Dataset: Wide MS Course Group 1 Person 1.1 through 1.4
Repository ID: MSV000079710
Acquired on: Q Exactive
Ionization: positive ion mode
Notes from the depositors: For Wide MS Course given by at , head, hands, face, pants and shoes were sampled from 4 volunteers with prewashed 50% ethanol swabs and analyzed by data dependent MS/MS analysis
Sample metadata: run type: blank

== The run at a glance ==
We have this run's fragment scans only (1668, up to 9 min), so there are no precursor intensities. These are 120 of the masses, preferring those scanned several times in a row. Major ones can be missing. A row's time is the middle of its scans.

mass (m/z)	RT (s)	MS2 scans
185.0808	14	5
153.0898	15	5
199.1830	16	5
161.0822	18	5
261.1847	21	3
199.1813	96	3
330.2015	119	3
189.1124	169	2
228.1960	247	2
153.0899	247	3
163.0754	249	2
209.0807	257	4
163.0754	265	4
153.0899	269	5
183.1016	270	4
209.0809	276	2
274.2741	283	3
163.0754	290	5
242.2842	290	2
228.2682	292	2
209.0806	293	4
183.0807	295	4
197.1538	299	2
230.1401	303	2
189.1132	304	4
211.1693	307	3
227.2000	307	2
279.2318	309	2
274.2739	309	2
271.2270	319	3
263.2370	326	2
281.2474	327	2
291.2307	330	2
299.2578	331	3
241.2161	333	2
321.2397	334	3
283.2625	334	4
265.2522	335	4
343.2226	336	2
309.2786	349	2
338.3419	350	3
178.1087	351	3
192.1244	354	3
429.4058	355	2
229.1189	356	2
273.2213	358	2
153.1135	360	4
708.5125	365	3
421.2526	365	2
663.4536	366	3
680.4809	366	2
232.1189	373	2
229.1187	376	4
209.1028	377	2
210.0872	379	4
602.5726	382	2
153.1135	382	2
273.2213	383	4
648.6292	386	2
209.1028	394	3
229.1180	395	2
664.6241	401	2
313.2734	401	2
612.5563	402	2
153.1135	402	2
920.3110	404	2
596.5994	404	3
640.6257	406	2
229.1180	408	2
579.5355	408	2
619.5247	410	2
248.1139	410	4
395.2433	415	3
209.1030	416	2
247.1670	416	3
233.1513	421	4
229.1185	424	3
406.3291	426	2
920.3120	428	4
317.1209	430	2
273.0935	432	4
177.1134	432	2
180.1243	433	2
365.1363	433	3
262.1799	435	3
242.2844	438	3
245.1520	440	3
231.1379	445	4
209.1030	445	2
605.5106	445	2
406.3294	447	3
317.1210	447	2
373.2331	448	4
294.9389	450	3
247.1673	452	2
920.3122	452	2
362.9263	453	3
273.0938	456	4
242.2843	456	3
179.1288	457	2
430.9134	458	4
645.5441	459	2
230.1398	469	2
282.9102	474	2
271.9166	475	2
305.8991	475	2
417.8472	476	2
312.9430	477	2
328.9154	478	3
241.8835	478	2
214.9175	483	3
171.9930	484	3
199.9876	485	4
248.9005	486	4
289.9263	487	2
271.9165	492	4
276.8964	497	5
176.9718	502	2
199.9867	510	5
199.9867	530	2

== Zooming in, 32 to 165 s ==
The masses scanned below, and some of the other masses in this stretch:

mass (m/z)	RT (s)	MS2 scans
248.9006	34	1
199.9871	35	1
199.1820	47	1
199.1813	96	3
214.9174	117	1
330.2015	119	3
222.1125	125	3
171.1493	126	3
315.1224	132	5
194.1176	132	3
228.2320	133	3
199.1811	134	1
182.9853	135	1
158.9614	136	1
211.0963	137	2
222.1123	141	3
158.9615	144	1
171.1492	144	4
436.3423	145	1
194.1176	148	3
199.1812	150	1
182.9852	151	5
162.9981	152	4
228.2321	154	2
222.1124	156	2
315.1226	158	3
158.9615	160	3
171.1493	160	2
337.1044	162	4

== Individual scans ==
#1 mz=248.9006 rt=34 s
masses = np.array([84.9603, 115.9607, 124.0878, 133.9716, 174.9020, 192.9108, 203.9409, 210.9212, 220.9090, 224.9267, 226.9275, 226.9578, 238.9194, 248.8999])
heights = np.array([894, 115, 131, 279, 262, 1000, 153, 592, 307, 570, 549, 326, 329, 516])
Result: Reads as inorganic or metal-containing ion. (p = 0.80)

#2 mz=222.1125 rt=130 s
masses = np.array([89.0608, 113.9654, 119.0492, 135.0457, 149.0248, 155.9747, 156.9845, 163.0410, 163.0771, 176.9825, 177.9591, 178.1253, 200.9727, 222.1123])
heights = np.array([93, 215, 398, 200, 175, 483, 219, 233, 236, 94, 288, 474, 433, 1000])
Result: Tentative composition C12H16NO3+. A better scan would help confirm this. Much of the strong signal is not assigned to this ion.

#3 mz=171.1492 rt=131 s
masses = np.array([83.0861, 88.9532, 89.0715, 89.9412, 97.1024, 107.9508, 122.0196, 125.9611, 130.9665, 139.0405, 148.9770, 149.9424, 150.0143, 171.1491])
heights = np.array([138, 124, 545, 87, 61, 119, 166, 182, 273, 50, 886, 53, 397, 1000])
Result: Tentative composition C9H19N2O+. The call may need more than this one scan. Much of the strong signal is not assigned to this ion.

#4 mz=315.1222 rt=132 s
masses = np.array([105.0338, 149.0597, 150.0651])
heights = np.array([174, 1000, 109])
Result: [M+H]+ of C18H18O5; best candidate, uncertain: Diethylene glycol dibenzoate, O=C(OCCOCCOC(=O)c1ccccc1)c1ccccc1. (p = 0.52).
Candidates for C18H18O5 [M+H]+, with the chance of each:
  Diethylene glycol dibenzoate, O=C(OCCOCCOC(=O)c1ccccc1)c1ccccc1, p=0.52
  other, p=0.48
Fragment ions:
  149.0597: C9H9O2+ loss of C9H10O3
  105.0338: C7H5O+

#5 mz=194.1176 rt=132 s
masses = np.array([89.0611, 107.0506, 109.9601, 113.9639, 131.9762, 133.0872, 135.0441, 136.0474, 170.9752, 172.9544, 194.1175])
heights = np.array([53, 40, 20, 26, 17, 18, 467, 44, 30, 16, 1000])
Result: Ion formula C11H16NO2+; adduct and structure open. A better scan would help confirm this. (p = 0.97).
Fragment ions:
  194.1175: C11H16NO2+ precursor
  135.0441: C8H7O2+ loss of C3H9N

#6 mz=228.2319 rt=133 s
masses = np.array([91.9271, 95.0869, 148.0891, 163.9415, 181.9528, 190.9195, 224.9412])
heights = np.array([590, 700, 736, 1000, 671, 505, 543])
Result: Reads as inorganic or metal-containing ion. A better scan would help confirm this. (p = 0.78)

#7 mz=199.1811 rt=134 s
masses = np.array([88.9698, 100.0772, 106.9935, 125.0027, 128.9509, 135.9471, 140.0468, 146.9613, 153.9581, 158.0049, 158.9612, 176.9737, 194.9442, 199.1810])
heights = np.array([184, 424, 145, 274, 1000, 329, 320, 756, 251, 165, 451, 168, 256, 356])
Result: Tentative composition C11H23N2O+. The call may need more than this one scan. Much of the strong signal is not assigned to this ion.

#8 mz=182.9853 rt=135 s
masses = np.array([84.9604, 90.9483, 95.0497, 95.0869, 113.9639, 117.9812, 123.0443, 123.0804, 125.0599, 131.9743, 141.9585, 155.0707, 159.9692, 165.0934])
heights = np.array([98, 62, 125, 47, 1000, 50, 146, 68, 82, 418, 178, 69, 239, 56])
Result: Reads as inorganic or metal-containing ion. (p = 0.80)

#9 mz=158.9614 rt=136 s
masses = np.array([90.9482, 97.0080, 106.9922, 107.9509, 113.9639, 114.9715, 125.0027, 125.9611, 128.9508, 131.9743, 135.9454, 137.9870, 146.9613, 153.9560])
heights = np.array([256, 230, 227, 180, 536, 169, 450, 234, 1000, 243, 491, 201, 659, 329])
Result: Reads as salt cluster ion. (p = 0.80)

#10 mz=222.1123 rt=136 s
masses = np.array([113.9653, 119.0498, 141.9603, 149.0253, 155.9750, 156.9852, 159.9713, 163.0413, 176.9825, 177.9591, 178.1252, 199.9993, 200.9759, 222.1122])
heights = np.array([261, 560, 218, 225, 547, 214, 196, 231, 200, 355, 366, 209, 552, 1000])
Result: Ion formula C12H16NO3+; adduct and structure open. A better scan would help confirm this. Much of the strong signal is not assigned to this ion.

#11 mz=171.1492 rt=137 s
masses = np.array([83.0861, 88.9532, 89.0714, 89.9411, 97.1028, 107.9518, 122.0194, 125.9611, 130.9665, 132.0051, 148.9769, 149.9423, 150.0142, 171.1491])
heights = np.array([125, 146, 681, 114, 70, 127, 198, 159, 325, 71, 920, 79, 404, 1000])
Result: Tentative composition C9H19N2O+. The call may need more than this one scan. Much of the strong signal is not assigned to this ion.

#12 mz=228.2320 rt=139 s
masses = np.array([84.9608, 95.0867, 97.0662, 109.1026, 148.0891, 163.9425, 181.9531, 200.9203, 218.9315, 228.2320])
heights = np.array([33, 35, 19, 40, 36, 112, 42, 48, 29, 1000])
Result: Reads as inorganic or metal-containing ion. A better scan would help confirm this. (p = 0.78)

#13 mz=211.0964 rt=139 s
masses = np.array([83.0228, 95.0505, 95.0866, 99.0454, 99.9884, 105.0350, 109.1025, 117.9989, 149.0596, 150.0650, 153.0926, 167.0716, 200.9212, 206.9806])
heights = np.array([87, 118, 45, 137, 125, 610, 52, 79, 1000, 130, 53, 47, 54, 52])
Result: [M+H]+ of C11H14O4; a weak lead is 2-(2-Hydroxyethoxy)ethyl benzoate, O=C(OCCOCCO)c1ccccc1 or something close to it. (p = 0.52). Class: Benzene and substituted derivatives.
Candidates for C11H14O4 [M+H]+, with the chance of each:
  2-(2-Hydroxyethoxy)ethyl benzoate, O=C(OCCOCCO)c1ccccc1, p=0.42
  other, p=0.58
Fragment ions:
  167.0716: C9H11O3+ loss of C2H4O
  153.0926: C9H13O2+ loss of C2H2O2
  149.0596: C9H9O2+ loss of C2H6O2
  109.1025: C8H13+ loss of C3H2O4
  95.0866: C7H11+ loss of C4H4O4
  95.0505: C6H7O+ loss of C5H8O3

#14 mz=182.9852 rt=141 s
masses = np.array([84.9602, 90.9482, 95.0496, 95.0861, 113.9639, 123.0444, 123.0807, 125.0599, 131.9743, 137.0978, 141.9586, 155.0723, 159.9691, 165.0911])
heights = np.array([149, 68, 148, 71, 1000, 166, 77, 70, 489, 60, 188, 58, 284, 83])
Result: Likely iron adduct ion: FeC5H7N2O2+. A better scan would help confirm this. (p = 0.92)

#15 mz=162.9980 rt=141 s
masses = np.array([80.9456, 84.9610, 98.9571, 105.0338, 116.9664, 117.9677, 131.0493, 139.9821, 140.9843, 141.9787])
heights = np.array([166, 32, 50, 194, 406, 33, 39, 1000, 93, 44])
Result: Reads as inorganic or metal-containing ion. (p = 0.80)

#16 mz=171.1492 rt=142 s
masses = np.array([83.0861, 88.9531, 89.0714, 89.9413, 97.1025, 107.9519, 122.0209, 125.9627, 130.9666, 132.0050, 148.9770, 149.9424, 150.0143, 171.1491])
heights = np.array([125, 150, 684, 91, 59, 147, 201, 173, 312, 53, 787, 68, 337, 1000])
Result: Tentative composition C9H19N2O+. The call may need more than this one scan. Much of the strong signal is not assigned to this ion.

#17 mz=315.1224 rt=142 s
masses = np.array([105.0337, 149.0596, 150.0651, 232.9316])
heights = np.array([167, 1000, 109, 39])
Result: [M+H]+ of C18H18O5; best candidate, uncertain: Diethylene glycol dibenzoate, O=C(OCCOCCOC(=O)c1ccccc1)c1ccccc1. (p = 0.52).
Candidates for C18H18O5 [M+H]+, with the chance of each:
  Diethylene glycol dibenzoate, O=C(OCCOCCOC(=O)c1ccccc1)c1ccccc1, p=0.52
  other, p=0.48
Fragment ions:
  149.0596: C9H9O2+ loss of C9H10O3
  105.0337: C7H5O+

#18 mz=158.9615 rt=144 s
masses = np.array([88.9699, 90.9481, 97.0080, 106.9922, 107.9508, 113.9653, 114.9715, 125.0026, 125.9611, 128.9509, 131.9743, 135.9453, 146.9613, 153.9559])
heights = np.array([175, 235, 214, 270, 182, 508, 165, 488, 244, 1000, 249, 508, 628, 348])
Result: Reads as salt cluster ion. (p = 0.80)

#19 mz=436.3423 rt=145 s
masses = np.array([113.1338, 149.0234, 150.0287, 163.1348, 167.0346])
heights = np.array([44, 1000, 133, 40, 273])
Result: Likely formula C26H42O4 ([M+NH4]+, ion C26H46NO4+). (p = 0.84).
Candidates for C26H42O4 [M+NH4]+, with the chance of each:
  Dinonyl phthalate, CCCCCCCCCOC(=O)c1ccccc1C(=O)OCCCCCCCCC, p=0.10
  dinonan-2-yl benzene-1,3-dicarboxylate, CCCCCCCC(C)OC(=O)c1cccc(C(=O)OC(C)CCCCCCC)c1, p=0.03
  Di(2,6-dimethyl-4-heptyl) phthalate, CC(C)CC(CC(C)C)OC(=O)c1ccccc1C(=O)OC(CC(C)C)CC(C)C, p=0.03
  other, p=0.84
Fragment ions:
  167.0346: C8H7O4+
  149.0234: C8H5O3+
  113.1338: C8H17+

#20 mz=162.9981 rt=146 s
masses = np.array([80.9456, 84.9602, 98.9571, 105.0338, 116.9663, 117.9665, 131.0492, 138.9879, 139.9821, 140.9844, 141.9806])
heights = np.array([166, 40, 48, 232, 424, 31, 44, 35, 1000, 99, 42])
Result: Reads as inorganic or metal-containing ion. (p = 0.80)

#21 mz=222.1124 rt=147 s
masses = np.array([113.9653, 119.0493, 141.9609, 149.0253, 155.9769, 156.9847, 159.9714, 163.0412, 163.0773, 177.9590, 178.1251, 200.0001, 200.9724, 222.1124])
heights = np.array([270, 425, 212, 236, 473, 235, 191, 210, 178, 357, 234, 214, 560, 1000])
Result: Tentative composition C12H16NO3+. A better scan would help confirm this. Much of the strong signal is not assigned to this ion.

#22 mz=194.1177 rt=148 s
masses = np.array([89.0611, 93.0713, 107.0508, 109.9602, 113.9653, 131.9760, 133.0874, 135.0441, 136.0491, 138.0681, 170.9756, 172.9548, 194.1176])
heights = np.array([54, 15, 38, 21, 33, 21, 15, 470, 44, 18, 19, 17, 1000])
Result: Ion formula C11H16NO2+; adduct and structure open. A better scan would help confirm this. (p = 0.97).
Fragment ions:
  194.1176: C11H16NO2+ precursor
  135.0441: C8H7O2+ loss of C3H9N

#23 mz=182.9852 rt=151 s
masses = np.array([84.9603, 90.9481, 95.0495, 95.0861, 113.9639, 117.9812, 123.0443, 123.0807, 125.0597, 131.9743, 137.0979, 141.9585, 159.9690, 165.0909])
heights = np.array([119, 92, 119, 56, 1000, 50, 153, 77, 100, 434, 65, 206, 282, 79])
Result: Likely iron adduct ion: FeC5H7N2O2+. A better scan would help confirm this. (p = 0.92)

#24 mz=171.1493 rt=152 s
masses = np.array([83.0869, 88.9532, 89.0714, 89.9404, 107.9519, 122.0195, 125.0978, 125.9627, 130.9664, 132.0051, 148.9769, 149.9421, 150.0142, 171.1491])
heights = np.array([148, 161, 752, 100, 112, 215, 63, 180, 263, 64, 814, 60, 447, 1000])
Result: Tentative composition C9H19N2O+. The call may need more than this one scan. Much of the strong signal is not assigned to this ion.

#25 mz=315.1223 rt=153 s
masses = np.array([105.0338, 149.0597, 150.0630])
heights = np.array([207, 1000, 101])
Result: [M+H]+ of C18H18O5; best candidate, uncertain: Diethylene glycol dibenzoate, O=C(OCCOCCOC(=O)c1ccccc1)c1ccccc1. (p = 0.52).
Candidates for C18H18O5 [M+H]+, with the chance of each:
  Diethylene glycol dibenzoate, O=C(OCCOCCOC(=O)c1ccccc1)c1ccccc1, p=0.52
  other, p=0.48
Fragment ions:
  149.0597: C9H9O2+ loss of C9H10O3
  105.0338: C7H5O+

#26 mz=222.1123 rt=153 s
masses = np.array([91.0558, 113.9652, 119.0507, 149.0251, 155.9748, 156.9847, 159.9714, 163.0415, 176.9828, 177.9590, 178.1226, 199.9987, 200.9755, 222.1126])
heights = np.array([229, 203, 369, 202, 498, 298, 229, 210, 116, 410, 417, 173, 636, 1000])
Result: Ion formula C12H16NO3+; adduct and structure open. A better scan would help confirm this. Much of the strong signal is not assigned to this ion.

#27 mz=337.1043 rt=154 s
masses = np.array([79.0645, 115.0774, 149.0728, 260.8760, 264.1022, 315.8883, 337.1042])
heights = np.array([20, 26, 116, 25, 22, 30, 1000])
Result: Ion formula C18H18NaO5+; adduct and structure open. Another ion of the same compound would help confirm this.

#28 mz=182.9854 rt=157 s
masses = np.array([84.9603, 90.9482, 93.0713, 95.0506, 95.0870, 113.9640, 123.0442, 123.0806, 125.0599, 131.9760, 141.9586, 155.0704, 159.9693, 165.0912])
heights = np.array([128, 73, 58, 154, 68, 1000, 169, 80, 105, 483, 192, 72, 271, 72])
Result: Likely iron adduct ion: FeC5H7N2O2+. A better scan would help confirm this. (p = 0.92)

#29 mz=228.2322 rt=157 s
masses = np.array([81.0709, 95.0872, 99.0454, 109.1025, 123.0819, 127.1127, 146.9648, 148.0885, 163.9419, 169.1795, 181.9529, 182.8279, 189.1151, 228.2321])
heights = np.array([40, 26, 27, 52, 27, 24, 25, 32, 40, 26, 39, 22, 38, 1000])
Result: Tentative composition C14H30NO+. A better scan would help confirm this.

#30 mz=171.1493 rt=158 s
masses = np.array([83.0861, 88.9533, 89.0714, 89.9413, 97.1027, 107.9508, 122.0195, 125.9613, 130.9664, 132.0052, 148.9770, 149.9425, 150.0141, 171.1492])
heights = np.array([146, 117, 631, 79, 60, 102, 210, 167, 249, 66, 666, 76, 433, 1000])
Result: Ion formula C9H19N2O+; adduct and structure open. A better scan would help confirm this. Much of the strong signal is not assigned to this ion.

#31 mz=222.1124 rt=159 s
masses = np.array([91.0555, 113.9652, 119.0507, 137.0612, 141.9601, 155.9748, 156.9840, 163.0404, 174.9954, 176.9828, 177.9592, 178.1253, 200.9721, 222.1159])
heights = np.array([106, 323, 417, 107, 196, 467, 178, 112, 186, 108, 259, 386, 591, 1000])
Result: Losses from the precursor: C3H9N to 163.0404. No formula scored well. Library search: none.

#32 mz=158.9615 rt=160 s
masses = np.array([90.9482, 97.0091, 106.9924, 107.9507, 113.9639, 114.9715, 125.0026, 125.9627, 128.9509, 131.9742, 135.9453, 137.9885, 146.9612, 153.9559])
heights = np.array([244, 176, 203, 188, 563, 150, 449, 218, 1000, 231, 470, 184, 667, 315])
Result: Reads as salt cluster ion. (p = 0.80)

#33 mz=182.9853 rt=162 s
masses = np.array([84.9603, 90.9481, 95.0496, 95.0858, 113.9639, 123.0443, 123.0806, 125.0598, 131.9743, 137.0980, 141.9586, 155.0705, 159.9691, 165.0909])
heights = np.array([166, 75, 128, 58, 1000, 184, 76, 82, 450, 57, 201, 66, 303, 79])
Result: Reads as inorganic or metal-containing ion. (p = 0.80)

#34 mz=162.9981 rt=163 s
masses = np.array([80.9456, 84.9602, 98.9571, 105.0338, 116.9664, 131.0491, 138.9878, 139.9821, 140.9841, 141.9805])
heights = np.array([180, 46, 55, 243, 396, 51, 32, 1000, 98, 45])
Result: Reads as inorganic or metal-containing ion. (p = 0.80)

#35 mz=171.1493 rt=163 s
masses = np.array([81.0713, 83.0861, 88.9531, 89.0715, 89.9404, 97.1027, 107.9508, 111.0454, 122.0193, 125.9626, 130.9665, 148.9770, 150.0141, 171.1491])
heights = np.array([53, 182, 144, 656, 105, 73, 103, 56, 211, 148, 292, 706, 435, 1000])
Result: Ion formula C9H19N2O+; adduct and structure open. A better scan would help confirm this. Much of the strong signal is not assigned to this ion.

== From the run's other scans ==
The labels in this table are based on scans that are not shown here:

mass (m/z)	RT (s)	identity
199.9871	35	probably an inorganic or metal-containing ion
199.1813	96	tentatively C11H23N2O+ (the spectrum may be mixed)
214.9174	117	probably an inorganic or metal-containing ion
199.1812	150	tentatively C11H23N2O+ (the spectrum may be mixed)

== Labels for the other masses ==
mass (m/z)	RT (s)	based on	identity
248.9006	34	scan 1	probably an inorganic or metal-containing ion
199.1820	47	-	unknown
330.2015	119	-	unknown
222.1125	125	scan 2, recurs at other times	tentatively C12H16NO3+ (the spectrum may be mixed) (perhaps background, or a peak's tail)
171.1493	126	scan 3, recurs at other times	tentatively C9H19N2O+ (the spectrum may be mixed) (perhaps background, or a peak's tail)
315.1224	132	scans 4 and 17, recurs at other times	tentatively Diethylene glycol dibenzoate, C18H18O5 [M+H]+, usually a lab contaminant (perhaps background, or a peak's tail)
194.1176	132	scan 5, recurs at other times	probably C11H16NO2+ (perhaps background, or a peak's tail)
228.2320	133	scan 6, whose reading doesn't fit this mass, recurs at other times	unknown (perhaps background, or a peak's tail)
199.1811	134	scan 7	tentatively C11H23N2O+ (the spectrum may be mixed)
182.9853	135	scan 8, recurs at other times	probably an inorganic or metal-containing ion (perhaps background, or a peak's tail)
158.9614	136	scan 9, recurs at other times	probably a salt cluster ion (perhaps background, or a peak's tail)
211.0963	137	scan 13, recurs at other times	tentatively 2-(2-Hydroxyethoxy)ethyl benzoate or an isomer, C11H14O4 [M+H]+, usually a lab contaminant (perhaps background, or a peak's tail)
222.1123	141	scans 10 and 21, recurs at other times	probably C12H16NO3+ (the spectrum may be mixed) (perhaps background, or a peak's tail)
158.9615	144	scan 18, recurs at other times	probably a salt cluster ion (perhaps background, or a peak's tail)
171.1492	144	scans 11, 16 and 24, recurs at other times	tentatively C9H19N2O+ (the spectrum may be mixed) (perhaps background, or a peak's tail)
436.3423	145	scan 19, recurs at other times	probably C26H42O4 [M+NH4]+ (perhaps background, or a peak's tail)
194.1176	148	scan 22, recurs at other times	probably C11H16NO2+ (perhaps background, or a peak's tail)
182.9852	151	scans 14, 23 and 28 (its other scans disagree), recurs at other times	probably an iron adduct ion (perhaps background, or a peak's tail)
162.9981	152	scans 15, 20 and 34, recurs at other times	probably an inorganic or metal-containing ion (perhaps background, or a peak's tail)
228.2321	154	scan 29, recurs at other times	tentatively C14H30NO+ (perhaps background, or a peak's tail)
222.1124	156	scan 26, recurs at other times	probably C12H16NO3+ (the spectrum may be mixed) (perhaps background, or a peak's tail)
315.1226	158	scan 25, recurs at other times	tentatively Diethylene glycol dibenzoate, C18H18O5 [M+H]+, usually a lab contaminant (perhaps background, or a peak's tail)
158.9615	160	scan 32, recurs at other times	probably a salt cluster ion (perhaps background, or a peak's tail)
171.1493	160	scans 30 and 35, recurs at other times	probably C9H19N2O+ (the spectrum may be mixed) (perhaps background, or a peak's tail)
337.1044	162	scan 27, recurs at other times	probably C18H18NaO5+ (perhaps background, or a peak's tail)